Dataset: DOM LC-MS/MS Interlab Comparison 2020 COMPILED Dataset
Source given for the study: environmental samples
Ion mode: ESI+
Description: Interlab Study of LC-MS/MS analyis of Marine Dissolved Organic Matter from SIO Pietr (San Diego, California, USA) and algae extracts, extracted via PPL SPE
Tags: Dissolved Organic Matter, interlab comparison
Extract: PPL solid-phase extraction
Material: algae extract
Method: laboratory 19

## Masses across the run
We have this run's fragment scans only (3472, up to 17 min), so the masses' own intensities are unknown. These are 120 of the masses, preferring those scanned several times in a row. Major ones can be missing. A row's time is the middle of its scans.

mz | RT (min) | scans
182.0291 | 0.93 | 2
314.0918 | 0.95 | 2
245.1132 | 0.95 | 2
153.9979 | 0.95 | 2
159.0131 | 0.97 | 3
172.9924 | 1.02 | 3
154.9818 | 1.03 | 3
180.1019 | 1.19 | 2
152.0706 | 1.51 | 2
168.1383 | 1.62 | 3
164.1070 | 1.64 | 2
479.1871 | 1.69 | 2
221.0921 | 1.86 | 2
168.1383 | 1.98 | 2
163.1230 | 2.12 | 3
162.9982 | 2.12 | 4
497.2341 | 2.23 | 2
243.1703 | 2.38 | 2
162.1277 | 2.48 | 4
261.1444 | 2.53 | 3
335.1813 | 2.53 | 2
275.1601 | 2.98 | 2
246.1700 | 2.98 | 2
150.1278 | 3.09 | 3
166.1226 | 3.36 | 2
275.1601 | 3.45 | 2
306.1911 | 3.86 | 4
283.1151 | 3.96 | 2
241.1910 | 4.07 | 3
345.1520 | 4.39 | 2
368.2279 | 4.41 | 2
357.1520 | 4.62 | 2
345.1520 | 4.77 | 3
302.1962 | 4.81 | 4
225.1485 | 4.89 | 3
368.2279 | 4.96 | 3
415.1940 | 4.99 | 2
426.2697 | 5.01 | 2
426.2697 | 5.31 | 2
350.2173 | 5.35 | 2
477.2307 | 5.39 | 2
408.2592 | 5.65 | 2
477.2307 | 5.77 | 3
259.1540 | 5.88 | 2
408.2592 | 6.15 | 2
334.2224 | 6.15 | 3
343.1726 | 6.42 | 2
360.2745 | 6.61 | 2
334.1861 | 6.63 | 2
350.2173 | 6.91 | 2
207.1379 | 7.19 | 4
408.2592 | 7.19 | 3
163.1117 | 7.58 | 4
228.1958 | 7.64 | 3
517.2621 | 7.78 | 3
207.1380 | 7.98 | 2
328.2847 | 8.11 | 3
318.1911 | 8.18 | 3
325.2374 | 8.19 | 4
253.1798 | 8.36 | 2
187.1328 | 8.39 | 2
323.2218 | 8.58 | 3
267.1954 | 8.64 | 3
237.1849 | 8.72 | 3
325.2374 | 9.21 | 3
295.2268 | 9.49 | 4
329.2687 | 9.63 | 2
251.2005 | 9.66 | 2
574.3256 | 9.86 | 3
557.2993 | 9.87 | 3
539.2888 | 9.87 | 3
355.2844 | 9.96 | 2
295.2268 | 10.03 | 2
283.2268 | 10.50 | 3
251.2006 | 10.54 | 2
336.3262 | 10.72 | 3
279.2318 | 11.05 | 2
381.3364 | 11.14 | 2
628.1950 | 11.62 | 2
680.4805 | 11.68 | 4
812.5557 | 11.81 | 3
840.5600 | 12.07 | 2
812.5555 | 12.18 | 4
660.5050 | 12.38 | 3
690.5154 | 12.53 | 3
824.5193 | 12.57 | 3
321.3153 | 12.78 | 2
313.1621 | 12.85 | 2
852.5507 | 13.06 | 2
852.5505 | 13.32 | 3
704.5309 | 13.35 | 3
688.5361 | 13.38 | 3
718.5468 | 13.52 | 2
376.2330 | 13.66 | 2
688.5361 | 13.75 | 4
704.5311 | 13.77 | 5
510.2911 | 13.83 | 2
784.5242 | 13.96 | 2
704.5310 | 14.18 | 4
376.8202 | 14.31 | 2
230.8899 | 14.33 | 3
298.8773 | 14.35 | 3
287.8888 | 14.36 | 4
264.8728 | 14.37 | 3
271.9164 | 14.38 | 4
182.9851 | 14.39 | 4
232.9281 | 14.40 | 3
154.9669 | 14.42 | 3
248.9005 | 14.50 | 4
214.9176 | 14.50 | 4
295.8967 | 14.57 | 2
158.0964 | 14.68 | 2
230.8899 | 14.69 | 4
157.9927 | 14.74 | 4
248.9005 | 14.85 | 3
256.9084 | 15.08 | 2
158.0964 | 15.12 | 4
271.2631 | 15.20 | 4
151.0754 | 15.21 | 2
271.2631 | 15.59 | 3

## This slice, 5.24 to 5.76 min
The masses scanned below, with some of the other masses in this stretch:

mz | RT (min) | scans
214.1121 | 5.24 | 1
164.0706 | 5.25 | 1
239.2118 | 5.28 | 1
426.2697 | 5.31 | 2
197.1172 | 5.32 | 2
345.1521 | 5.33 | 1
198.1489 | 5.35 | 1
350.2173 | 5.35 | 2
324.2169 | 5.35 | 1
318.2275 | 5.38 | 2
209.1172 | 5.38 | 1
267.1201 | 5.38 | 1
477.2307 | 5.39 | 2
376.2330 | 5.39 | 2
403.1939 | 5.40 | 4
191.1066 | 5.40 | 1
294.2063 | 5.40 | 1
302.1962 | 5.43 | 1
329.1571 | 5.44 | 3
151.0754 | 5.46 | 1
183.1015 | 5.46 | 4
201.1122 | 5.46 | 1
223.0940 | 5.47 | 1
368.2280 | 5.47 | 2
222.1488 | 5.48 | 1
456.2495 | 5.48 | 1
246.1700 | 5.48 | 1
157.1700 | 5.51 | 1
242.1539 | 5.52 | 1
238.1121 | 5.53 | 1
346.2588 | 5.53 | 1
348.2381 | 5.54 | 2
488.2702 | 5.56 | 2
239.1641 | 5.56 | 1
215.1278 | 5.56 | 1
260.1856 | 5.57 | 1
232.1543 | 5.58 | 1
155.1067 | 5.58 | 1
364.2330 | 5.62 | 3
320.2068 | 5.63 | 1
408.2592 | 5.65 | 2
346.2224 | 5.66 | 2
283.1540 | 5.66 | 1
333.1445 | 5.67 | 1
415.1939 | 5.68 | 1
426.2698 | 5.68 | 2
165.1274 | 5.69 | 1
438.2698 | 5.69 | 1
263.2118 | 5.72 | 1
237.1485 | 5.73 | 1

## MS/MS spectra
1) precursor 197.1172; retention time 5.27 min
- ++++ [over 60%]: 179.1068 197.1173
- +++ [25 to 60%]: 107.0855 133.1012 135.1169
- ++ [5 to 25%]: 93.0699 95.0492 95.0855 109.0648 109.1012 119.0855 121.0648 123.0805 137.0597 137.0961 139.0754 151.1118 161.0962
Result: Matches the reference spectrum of Loliolide. Formula C11H16O3, ion [M+H]+, structure CC1(C)CC(O)CC2(C)OC(=O)C=C12. Class: Organoheterocyclic compounds / Benzofurans.
Peak assignments:
- m/z 197.1173 C11H17O3+ (precursor)
- m/z 179.1068 C11H15O2+
- m/z 161.0962 C11H13O+
- m/z 151.1118 C10H15O+
- m/z 137.0597 C8H9O2+
- m/z 135.1169 C10H15+
- m/z 133.1012 C10H13+
- m/z 121.0648 C8H9O+
- m/z 119.0855 C9H11+
- m/z 109.1012 C8H13+
- m/z 109.0648 C7H9O+
- m/z 107.0855 C8H11+
- m/z 95.0855 C7H11+
- m/z 95.0492 C6H7O+
- m/z 93.0699 C7H9+

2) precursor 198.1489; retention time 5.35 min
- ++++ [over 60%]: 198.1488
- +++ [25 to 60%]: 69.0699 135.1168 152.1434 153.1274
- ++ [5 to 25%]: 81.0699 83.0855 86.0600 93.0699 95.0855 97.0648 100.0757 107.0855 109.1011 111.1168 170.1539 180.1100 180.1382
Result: The ion is C11H20NO2+.
Peak assignments:
- m/z 198.1488 C11H20NO2+ (precursor)
- m/z 180.1382 C11H18NO+
- m/z 170.1539 C10H20NO+
- m/z 153.1274 C10H17O+
- m/z 152.1434 C10H18N+
- m/z 135.1168 C10H15+
- m/z 111.1168 C8H15+
- m/z 109.1011 C8H13+
- m/z 107.0855 C8H11+
- m/z 100.0757 C5H10NO+
- m/z 97.0648 C6H9O+
- m/z 95.0855 C7H11+
- m/z 93.0699 C7H9+
- m/z 86.0600 C4H8NO+
- m/z 83.0855 C6H11+
- m/z 81.0699 C6H9+
- m/z 69.0699 C5H9+

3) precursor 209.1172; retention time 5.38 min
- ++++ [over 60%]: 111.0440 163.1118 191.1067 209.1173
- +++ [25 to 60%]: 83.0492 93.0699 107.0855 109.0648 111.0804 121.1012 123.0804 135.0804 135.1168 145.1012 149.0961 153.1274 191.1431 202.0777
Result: The ion is C12H17O3+.
Peak assignments:
- m/z 209.1173 C12H17O3+ (precursor)
- m/z 191.1067 C12H15O2+
- m/z 163.1118 C11H15O+
- m/z 153.1274 C10H17O+
- m/z 149.0961 C10H13O+
- m/z 145.1012 C11H13+
- m/z 135.1168 C10H15+
- m/z 135.0804 C9H11O+
- m/z 111.0804 C7H11O+
- m/z 111.0440 C6H7O2+
- m/z 109.0648 C7H9O+
- m/z 107.0855 C8H11+
- m/z 93.0699 C7H9+
- m/z 83.0492 C5H7O+

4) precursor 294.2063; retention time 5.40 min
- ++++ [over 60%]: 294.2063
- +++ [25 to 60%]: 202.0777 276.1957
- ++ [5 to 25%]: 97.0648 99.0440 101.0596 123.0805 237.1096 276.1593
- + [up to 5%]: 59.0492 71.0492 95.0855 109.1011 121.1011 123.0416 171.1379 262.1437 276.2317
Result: The ion is C17H28NO3+.
Peak assignments:
- m/z 294.2063 C17H28NO3+ (precursor)
- m/z 276.1957 C17H26NO2+
- m/z 171.1379 C10H19O2+
- m/z 109.1011 C8H13+
- m/z 101.0596 C5H9O2+
- m/z 99.0440 C5H7O2+
- m/z 97.0648 C6H9O+
- m/z 95.0855 C7H11+
- m/z 71.0492 C4H7O+
- m/z 59.0492 C3H7O+

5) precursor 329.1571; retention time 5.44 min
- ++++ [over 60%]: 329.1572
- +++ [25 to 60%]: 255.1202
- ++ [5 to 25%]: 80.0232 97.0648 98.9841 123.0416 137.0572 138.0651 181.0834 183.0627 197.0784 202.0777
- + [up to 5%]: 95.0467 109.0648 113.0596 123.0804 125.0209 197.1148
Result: C14H26NaO7+; most likely C14H26O7 as [M+Na]+. No structure assigned.
Peak assignments:
- m/z 329.1572 C14H26NaO7+ (precursor)
- m/z 255.1202 C11H20NaO5+
- m/z 197.1148 C9H18NaO3+
- m/z 197.0784 C8H14NaO4+
- m/z 183.0627 C7H12NaO4+
- m/z 181.0834 C8H14NaO3+
- m/z 137.0572 C6H10NaO2+
- m/z 125.0209 C4H6NaO3+
- m/z 123.0416 C5H8NaO2+
- m/z 113.0596 C6H9O2+
- m/z 109.0648 C7H9O+
- m/z 97.0648 C6H9O+
- m/z 95.0467 C4H8NaO+

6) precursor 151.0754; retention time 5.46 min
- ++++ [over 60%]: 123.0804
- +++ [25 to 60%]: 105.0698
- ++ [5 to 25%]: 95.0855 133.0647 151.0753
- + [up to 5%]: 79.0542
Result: The ion is C9H11O2+.
Peak assignments:
- m/z 151.0753 C9H11O2+ (precursor)
- m/z 133.0647 C9H9O+
- m/z 105.0698 C8H9+
- m/z 95.0855 C7H11+
- m/z 79.0542 C6H7+

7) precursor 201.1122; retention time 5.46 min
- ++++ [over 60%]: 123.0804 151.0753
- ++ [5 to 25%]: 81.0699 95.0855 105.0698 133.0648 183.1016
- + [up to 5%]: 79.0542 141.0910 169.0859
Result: The ion is C10H17O4+.
Peak assignments:
- m/z 183.1016 C10H15O3+
- m/z 151.0753 C9H11O2+
- m/z 133.0648 C9H9O+
- m/z 105.0698 C8H9+
- m/z 95.0855 C7H11+
- m/z 81.0699 C6H9+

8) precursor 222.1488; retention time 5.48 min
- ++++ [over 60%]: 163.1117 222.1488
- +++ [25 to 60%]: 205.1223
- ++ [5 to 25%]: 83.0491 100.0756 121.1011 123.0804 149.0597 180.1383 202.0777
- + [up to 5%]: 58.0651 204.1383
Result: The ion is C13H20NO2+.
Peak assignments:
- m/z 222.1488 C13H20NO2+ (precursor)
- m/z 205.1223 C13H17O2+
- m/z 204.1383 C13H18NO+
- m/z 180.1383 C11H18NO+
- m/z 163.1117 C11H15O+
- m/z 149.0597 C9H9O2+
- m/z 100.0756 C5H10NO+
- m/z 83.0491 C5H7O+
- m/z 58.0651 C3H8N+

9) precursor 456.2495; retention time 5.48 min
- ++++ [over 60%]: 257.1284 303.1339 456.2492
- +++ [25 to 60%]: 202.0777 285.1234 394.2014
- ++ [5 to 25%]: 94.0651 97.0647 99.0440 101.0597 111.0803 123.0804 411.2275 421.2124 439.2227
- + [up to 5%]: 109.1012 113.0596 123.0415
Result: The ion is C25H34N3O5+. A better scan would help confirm this.
Peak assignments:
- m/z 456.2492 C25H34N3O5+ (precursor)
- m/z 439.2227 C25H31N2O5+
- m/z 421.2124 C25H29N2O4+
- m/z 411.2275 C24H31N2O4+
- m/z 394.2014 C24H28NO4+
- m/z 303.1339 C16H19N2O4+
- m/z 285.1234 C16H17N2O3+
- m/z 257.1284 C15H17N2O2+
- m/z 113.0596 C6H9O2+
- m/z 111.0803 C7H11O+
- m/z 109.1012 C8H13+
- m/z 101.0597 C5H9O2+
- m/z 99.0440 C5H7O2+
- m/z 97.0647 C6H9O+
- m/z 94.0651 C6H8N+

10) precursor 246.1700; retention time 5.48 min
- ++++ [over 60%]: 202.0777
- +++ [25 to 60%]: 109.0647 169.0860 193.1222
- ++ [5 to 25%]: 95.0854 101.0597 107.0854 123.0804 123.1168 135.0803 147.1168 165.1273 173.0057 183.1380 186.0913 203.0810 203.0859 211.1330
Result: C12H24NO4+; most likely C12H20O4 as [M+NH4]+. No structure assigned.
Peak assignments:
- m/z 211.1330 C12H19O3+
- m/z 193.1222 C12H17O2+
- m/z 183.1380 C11H19O2+
- m/z 169.0860 C9H13O3+
- m/z 165.1273 C11H17O+
- m/z 147.1168 C11H15+
- m/z 135.0803 C9H11O+
- m/z 109.0647 C7H9O+
- m/z 107.0854 C8H11+
- m/z 101.0597 C5H9O2+
- m/z 95.0854 C7H11+

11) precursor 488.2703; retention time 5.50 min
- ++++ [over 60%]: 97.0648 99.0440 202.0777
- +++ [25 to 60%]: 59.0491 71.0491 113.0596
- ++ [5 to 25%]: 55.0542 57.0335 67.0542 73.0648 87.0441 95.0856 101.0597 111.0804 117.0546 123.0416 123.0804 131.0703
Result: C20H42NO12+; most likely C20H38O12 as [M+NH4]+. No structure assigned.
Peak assignments:
- m/z 131.0703 C6H11O3+
- m/z 117.0546 C5H9O3+
- m/z 113.0596 C6H9O2+
- m/z 111.0804 C7H11O+
- m/z 101.0597 C5H9O2+
- m/z 99.0440 C5H7O2+
- m/z 97.0648 C6H9O+
- m/z 95.0856 C7H11+
- m/z 87.0441 C4H7O2+
- m/z 73.0648 C4H9O+
- m/z 71.0491 C4H7O+
- m/z 67.0542 C5H7+
- m/z 59.0491 C3H7O+
- m/z 57.0335 C3H5O+
- m/z 55.0542 C4H7+

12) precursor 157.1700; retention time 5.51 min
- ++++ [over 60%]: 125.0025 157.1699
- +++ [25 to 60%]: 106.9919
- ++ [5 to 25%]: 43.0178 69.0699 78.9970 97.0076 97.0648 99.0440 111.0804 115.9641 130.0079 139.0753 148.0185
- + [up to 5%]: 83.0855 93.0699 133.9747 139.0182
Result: Small ions: 83.0855 C6H11+, 69.0699 C5H9+.

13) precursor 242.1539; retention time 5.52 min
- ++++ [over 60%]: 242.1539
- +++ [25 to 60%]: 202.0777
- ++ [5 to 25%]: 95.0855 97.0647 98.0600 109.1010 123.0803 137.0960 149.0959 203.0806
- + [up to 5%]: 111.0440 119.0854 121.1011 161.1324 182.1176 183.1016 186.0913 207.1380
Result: Best ion formula, uncertain: C16H20NO+.

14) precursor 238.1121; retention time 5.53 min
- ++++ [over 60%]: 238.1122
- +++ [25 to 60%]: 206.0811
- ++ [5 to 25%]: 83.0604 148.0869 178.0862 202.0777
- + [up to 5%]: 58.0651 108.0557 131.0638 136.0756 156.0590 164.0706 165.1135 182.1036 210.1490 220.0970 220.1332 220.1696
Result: Small ions: 148.0869 C8H10N3+, 83.0604 C4H7N2+, 58.0651 C3H8N+.

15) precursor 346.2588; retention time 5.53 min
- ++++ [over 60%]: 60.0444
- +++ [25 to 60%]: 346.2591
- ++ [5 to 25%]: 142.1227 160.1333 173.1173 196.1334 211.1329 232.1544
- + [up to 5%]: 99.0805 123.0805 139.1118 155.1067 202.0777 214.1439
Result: C18H36NO5+ fits the precursor's mass; [M+H]+ of C18H35NO5. Structure not assigned.
Peak assignments:
- m/z 346.2591 C18H36NO5+ (precursor)
- m/z 232.1544 C11H22NO4+
- m/z 173.1173 C9H17O3+
- m/z 160.1333 C8H18NO2+
- m/z 155.1067 C9H15O2+
- m/z 142.1227 C8H16NO+
- m/z 60.0444 C2H6NO+

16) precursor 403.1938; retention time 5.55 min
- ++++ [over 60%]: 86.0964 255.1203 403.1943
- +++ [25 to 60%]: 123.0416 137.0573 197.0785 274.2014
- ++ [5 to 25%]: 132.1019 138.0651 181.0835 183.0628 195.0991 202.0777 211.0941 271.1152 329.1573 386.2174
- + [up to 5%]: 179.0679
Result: Small ions: 132.1019 C6H14NO2+, 86.0964 C5H12N+.

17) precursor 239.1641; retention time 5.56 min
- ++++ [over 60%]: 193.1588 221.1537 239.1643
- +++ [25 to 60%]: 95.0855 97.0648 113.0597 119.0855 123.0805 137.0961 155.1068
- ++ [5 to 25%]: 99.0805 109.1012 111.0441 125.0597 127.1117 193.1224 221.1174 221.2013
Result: The ion is C14H23O3+.
Peak assignments:
- m/z 239.1643 C14H23O3+ (precursor)
- m/z 221.1537 C14H21O2+
- m/z 193.1588 C13H21O+
- m/z 193.1224 C12H17O2+
- m/z 155.1068 C9H15O2+
- m/z 127.1117 C8H15O+
- m/z 125.0597 C7H9O2+
- m/z 119.0855 C9H11+
- m/z 113.0597 C6H9O2+
- m/z 111.0441 C6H7O2+
- m/z 109.1012 C8H13+
- m/z 99.0805 C6H11O+
- m/z 97.0648 C6H9O+
- m/z 95.0855 C7H11+

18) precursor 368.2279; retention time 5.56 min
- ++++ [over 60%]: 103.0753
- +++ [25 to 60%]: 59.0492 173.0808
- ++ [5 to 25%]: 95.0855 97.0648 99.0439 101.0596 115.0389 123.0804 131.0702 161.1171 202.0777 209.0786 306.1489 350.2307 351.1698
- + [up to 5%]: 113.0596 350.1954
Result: C16H34NO8+; most likely C16H30O8 as [M+NH4]+. No structure assigned.
Peak assignments:
- m/z 173.0808 C8H13O4+
- m/z 161.1171 C8H17O3+
- m/z 131.0702 C6H11O3+
- m/z 115.0389 C5H7O3+
- m/z 113.0596 C6H9O2+
- m/z 103.0753 C5H11O2+
- m/z 101.0596 C5H9O2+
- m/z 99.0439 C5H7O2+
- m/z 97.0648 C6H9O+
- m/z 95.0855 C7H11+
- m/z 59.0492 C3H7O+

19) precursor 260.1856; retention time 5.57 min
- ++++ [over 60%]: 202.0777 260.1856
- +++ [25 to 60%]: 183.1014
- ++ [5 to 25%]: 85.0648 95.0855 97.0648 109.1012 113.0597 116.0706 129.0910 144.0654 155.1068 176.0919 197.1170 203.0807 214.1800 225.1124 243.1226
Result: The ion is C13H26NO4+. A better scan would help confirm this.
Peak assignments:
- m/z 260.1856 C13H26NO4+ (precursor)
- m/z 214.1800 C12H24NO2+
- m/z 197.1170 C11H17O3+
- m/z 183.1014 C10H15O3+
- m/z 176.0919 C7H14NO4+
- m/z 155.1068 C9H15O2+
- m/z 129.0910 C7H13O2+
- m/z 113.0597 C6H9O2+
- m/z 109.1012 C8H13+
- m/z 97.0648 C6H9O+
- m/z 95.0855 C7H11+
- m/z 85.0648 C5H9O+

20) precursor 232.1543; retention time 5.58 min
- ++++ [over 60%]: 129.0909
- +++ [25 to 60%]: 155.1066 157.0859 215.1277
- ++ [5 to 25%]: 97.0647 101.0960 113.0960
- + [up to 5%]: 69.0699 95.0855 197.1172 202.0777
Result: The ion is C11H22NO4+.
Peak assignments:
- m/z 215.1277 C11H19O4+
- m/z 157.0859 C8H13O3+
- m/z 155.1066 C9H15O2+
- m/z 129.0909 C7H13O2+
- m/z 113.0960 C7H13O+
- m/z 101.0960 C6H13O+
- m/z 97.0647 C6H9O+
- m/z 95.0855 C7H11+
- m/z 69.0699 C5H9+

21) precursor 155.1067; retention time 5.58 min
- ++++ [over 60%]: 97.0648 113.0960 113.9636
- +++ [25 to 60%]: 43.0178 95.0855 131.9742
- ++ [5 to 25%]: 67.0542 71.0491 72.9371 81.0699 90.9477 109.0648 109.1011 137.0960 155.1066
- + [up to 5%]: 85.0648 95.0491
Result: C9H15O2+; most likely C9H14O2 as [M+H]+. No structure assigned.
Peak assignments:
- m/z 155.1066 C9H15O2+ (precursor)
- m/z 113.0960 C7H13O+
- m/z 109.1011 C8H13+
- m/z 109.0648 C7H9O+
- m/z 97.0648 C6H9O+
- m/z 95.0855 C7H11+
- m/z 95.0491 C6H7O+
- m/z 85.0648 C5H9O+
- m/z 81.0699 C6H9+
- m/z 71.0491 C4H7O+
- m/z 67.0542 C5H7+
- m/z 43.0178 C2H3O+
Chance of each structure for C9H14O2 [M+H]+:
- non-7-ene-2,4-dione, CC=CCCC(=O)CC(C)=O: 0.19
- 4-methyloct-3-ene-2,7-dione, CC(=O)C=C(C)CCC(C)=O: 0.11
- 3-ethylideneheptane-2,6-dione, CC=C(CCC(C)=O)C(C)=O: 0.08
- none of these: 0.62

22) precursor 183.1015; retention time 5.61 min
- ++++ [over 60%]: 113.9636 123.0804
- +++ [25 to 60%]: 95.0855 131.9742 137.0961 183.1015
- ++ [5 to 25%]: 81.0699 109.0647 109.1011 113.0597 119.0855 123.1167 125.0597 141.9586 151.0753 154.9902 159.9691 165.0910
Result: C10H15O3+; most likely C10H14O3 as [M+H]+. No structure assigned. A better scan would help confirm this.
Peak assignments:
- m/z 183.1015 C10H15O3+ (precursor)
- m/z 165.0910 C10H13O2+
- m/z 151.0753 C9H11O2+
- m/z 125.0597 C7H9O2+
- m/z 119.0855 C9H11+
- m/z 113.0597 C6H9O2+
- m/z 109.1011 C8H13+
- m/z 109.0647 C7H9O+
- m/z 95.0855 C7H11+
- m/z 81.0699 C6H9+

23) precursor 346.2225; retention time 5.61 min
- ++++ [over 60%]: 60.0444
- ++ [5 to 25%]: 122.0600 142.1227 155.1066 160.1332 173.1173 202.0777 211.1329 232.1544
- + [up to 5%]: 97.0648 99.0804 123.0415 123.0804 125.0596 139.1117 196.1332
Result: Best ion formula, uncertain: C17H32NO6+. Another ion of the same compound would help confirm this.
Peak assignments:
- m/z 232.1544 C11H22NO4+
- m/z 211.1329 C12H19O3+
- m/z 196.1332 C11H18NO2+
- m/z 173.1173 C9H17O3+
- m/z 160.1332 C8H18NO2+
- m/z 155.1066 C9H15O2+
- m/z 142.1227 C8H16NO+
- m/z 122.0600 C7H8NO+
- m/z 99.0804 C6H11O+
- m/z 97.0648 C6H9O+
- m/z 60.0444 C2H6NO+

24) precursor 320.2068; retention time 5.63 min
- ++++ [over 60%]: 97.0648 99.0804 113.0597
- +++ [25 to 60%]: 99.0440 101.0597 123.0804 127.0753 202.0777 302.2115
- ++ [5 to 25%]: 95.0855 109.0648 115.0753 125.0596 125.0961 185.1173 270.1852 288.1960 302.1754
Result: C15H30NO6+; most likely C15H26O6 as [M+NH4]+. No structure assigned.
Peak assignments:
- m/z 185.1173 C10H17O3+
- m/z 127.0753 C7H11O2+
- m/z 125.0596 C7H9O2+
- m/z 115.0753 C6H11O2+
- m/z 113.0597 C6H9O2+
- m/z 109.0648 C7H9O+
- m/z 101.0597 C5H9O2+
- m/z 99.0804 C6H11O+
- m/z 99.0440 C5H7O2+
- m/z 97.0648 C6H9O+
- m/z 95.0855 C7H11+
Chance of each structure for C15H26O6 [M+NH4]+:
- CC1(C)OCC(C2OC(C)(C)OC2C2COC(C)(C)O2)O1: 0.11
- none of these: 0.89

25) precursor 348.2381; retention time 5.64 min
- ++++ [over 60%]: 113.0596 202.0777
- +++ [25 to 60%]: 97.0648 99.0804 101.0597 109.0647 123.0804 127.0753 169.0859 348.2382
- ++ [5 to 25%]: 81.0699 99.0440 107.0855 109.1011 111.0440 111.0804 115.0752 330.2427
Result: C17H34NO6+; most likely C17H30O6 as [M+NH4]+. No structure assigned.
Peak assignments:
- m/z 348.2382 C17H34NO6+ (precursor)
- m/z 169.0859 C9H13O3+
- m/z 127.0753 C7H11O2+
- m/z 115.0752 C6H11O2+
- m/z 113.0596 C6H9O2+
- m/z 111.0804 C7H11O+
- m/z 111.0440 C6H7O2+
- m/z 109.1011 C8H13+
- m/z 109.0647 C7H9O+
- m/z 107.0855 C8H11+
- m/z 101.0597 C5H9O2+
- m/z 99.0804 C6H11O+
- m/z 99.0440 C5H7O2+
- m/z 97.0648 C6H9O+
- m/z 81.0699 C6H9+

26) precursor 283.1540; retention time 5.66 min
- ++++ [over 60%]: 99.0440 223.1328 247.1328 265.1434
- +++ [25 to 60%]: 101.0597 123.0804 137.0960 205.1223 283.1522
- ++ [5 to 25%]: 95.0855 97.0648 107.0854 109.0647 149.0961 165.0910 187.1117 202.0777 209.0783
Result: C15H23O5+; most likely C15H22O5 as [M+H]+. No structure assigned.
Peak assignments:
- m/z 283.1522 C15H23O5+ (precursor)
- m/z 265.1434 C15H21O4+
- m/z 247.1328 C15H19O3+
- m/z 223.1328 C13H19O3+
- m/z 205.1223 C13H17O2+
- m/z 187.1117 C13H15O+
- m/z 165.0910 C10H13O2+
- m/z 149.0961 C10H13O+
- m/z 109.0647 C7H9O+
- m/z 107.0854 C8H11+
- m/z 101.0597 C5H9O2+
- m/z 99.0440 C5H7O2+
- m/z 97.0648 C6H9O+
- m/z 95.0855 C7H11+
Chance of each structure for C15H22O5 [M+H]+:
- 2,5,8,11,14-Pentadecanepentone, CC(=O)CCC(=O)CCC(=O)CCC(=O)CCC(C)=O: 0.07
- CC1CCC2C(C)(C=O)OC3OC4(C)CCC1C32OO4: 0.05
- artemisinin, CC1CCC2C(C)C(=O)OC3OC4(C)CCC1C32OO4: 0.05
- none of these: 0.83

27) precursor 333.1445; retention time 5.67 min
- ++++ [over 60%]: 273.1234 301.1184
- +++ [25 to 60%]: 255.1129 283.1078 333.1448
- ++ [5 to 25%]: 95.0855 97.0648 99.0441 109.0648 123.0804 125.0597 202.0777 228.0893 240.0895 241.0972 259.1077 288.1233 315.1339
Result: C17H21N2O5+; most likely C17H20N2O5 as [M+H]+. No structure assigned.
Peak assignments:
- m/z 333.1448 C17H21N2O5+ (precursor)
- m/z 315.1339 C17H19N2O4+
- m/z 301.1184 C16H17N2O4+
- m/z 288.1233 C16H18NO4+
- m/z 283.1078 C16H15N2O3+
- m/z 273.1234 C15H17N2O3+
- m/z 259.1077 C14H15N2O3+
- m/z 255.1129 C15H15N2O2+
- m/z 241.0972 C14H13N2O2+
- m/z 125.0597 C7H9O2+
- m/z 109.0648 C7H9O+
- m/z 99.0441 C5H7O2+
- m/z 97.0648 C6H9O+
- m/z 95.0855 C7H11+

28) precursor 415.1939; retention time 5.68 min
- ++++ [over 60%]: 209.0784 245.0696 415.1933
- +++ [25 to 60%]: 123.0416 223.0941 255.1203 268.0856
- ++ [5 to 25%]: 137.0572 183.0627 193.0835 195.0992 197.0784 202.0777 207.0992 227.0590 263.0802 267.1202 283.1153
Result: C18H32NaO9+; most likely C18H32O9 as [M+Na]+. No structure assigned.
Peak assignments:
- m/z 415.1933 C18H32NaO9+ (precursor)
- m/z 283.1153 C12H20NaO6+
- m/z 267.1202 C12H20NaO5+
- m/z 255.1203 C11H20NaO5+
- m/z 223.0941 C10H16NaO4+
- m/z 209.0784 C9H14NaO4+
- m/z 207.0992 C10H16NaO3+
- m/z 197.0784 C8H14NaO4+
- m/z 195.0992 C9H16NaO3+
- m/z 193.0835 C9H14NaO3+
- m/z 183.0627 C7H12NaO4+
- m/z 137.0572 C6H10NaO2+
- m/z 123.0416 C5H8NaO2+

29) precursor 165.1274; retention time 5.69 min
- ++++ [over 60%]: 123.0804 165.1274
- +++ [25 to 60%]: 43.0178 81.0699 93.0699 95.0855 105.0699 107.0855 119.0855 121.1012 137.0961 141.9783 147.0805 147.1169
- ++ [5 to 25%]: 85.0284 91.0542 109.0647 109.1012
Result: The ion is C11H17O+.
Peak assignments:
- m/z 165.1274 C11H17O+ (precursor)
- m/z 147.1169 C11H15+
- m/z 119.0855 C9H11+
- m/z 109.1012 C8H13+
- m/z 109.0647 C7H9O+
- m/z 107.0855 C8H11+
- m/z 105.0699 C8H9+
- m/z 95.0855 C7H11+
- m/z 93.0699 C7H9+
- m/z 91.0542 C7H7+
- m/z 81.0699 C6H9+
- m/z 43.0178 C2H3O+

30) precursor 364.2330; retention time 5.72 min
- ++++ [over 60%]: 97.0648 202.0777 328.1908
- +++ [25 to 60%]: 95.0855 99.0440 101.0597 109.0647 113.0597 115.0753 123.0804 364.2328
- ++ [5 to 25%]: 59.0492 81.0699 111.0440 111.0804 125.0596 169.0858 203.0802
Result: Best ion formula, uncertain: C17H34NO7+.
Peak assignments:
- m/z 364.2328 C17H34NO7+ (precursor)
- m/z 169.0858 C9H13O3+
- m/z 125.0596 C7H9O2+
- m/z 115.0753 C6H11O2+
- m/z 113.0597 C6H9O2+
- m/z 111.0804 C7H11O+
- m/z 111.0440 C6H7O2+
- m/z 109.0647 C7H9O+
- m/z 101.0597 C5H9O2+
- m/z 99.0440 C5H7O2+
- m/z 97.0648 C6H9O+
- m/z 95.0855 C7H11+
- m/z 81.0699 C6H9+
- m/z 59.0492 C3H7O+

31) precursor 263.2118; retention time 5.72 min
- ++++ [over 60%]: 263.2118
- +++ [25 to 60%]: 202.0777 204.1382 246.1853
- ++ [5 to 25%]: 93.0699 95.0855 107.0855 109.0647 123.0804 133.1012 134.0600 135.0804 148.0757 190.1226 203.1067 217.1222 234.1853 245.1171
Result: Precursor loses NH3 to 246.1853, C3H9N to 204.1382. Small ions: 135.0804 C9H11O+, 133.1012 C10H13+, 109.0647 C7H9O+, 107.0855 C8H11+, 95.0855 C7H11+, 93.0699 C7H9+.

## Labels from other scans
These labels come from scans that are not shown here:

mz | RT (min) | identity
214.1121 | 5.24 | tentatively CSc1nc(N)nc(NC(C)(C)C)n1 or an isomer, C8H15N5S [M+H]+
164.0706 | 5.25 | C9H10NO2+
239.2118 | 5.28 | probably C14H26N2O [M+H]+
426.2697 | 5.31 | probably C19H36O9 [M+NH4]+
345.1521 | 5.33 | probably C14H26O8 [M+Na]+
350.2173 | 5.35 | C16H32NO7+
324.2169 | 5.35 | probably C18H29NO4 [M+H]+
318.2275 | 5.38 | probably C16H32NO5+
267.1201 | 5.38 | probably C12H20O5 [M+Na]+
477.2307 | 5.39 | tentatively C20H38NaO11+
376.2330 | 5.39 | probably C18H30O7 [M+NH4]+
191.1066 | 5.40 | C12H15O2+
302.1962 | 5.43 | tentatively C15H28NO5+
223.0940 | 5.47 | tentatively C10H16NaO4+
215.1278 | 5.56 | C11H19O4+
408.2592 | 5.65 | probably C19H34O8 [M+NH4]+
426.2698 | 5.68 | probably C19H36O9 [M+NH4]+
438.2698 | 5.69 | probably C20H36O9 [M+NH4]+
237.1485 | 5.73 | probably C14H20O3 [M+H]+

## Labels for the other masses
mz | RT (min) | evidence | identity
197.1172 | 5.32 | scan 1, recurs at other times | putatively Loliolide, C11H16O3 [M+H]+ (perhaps background, or a peak's tail)
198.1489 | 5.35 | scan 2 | C11H20NO2+
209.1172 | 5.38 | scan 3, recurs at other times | C12H17O3+ (perhaps background, or a peak's tail)
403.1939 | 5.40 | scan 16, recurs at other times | unlabelled (perhaps background, or a peak's tail)
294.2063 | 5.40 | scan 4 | C17H28NO3+
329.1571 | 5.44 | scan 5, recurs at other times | probably C14H26O7 [M+Na]+ (perhaps background, or a peak's tail)
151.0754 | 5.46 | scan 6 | C9H11O2+
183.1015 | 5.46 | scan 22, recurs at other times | probably C10H14O3 [M+H]+ (perhaps background, or a peak's tail)
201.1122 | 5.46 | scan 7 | C10H17O4+
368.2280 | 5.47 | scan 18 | probably C16H30O8 [M+NH4]+
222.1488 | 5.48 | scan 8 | C13H20NO2+
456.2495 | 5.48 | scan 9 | probably C25H34N3O5+
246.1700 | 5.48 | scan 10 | probably C12H20O4 [M+NH4]+
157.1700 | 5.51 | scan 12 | unlabelled
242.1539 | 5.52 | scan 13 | tentatively C16H20NO+
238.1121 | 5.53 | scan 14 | unlabelled
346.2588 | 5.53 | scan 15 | probably C18H35NO5 [M+H]+
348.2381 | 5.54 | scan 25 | probably C17H30O6 [M+NH4]+
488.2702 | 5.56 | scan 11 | probably C20H38O12 [M+NH4]+
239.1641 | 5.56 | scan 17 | C14H23O3+
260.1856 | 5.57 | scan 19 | probably C13H26NO4+
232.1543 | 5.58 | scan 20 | C11H22NO4+
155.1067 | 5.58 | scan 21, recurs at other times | probably C9H14O2 [M+H]+ (perhaps background, or a peak's tail)
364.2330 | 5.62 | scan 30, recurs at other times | tentatively C17H34NO7+ (perhaps background, or a peak's tail)
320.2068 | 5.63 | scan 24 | probably C15H26O6 [M+NH4]+
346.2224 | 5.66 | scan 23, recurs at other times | tentatively C17H32NO6+ (perhaps background, or a peak's tail)
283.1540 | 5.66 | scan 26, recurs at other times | probably C15H22O5 [M+H]+ (perhaps background, or a peak's tail)
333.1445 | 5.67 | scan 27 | probably C17H20N2O5 [M+H]+
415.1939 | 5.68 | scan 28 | probably C18H32O9 [M+Na]+
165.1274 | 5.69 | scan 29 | C11H17O+
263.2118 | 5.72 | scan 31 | unlabelled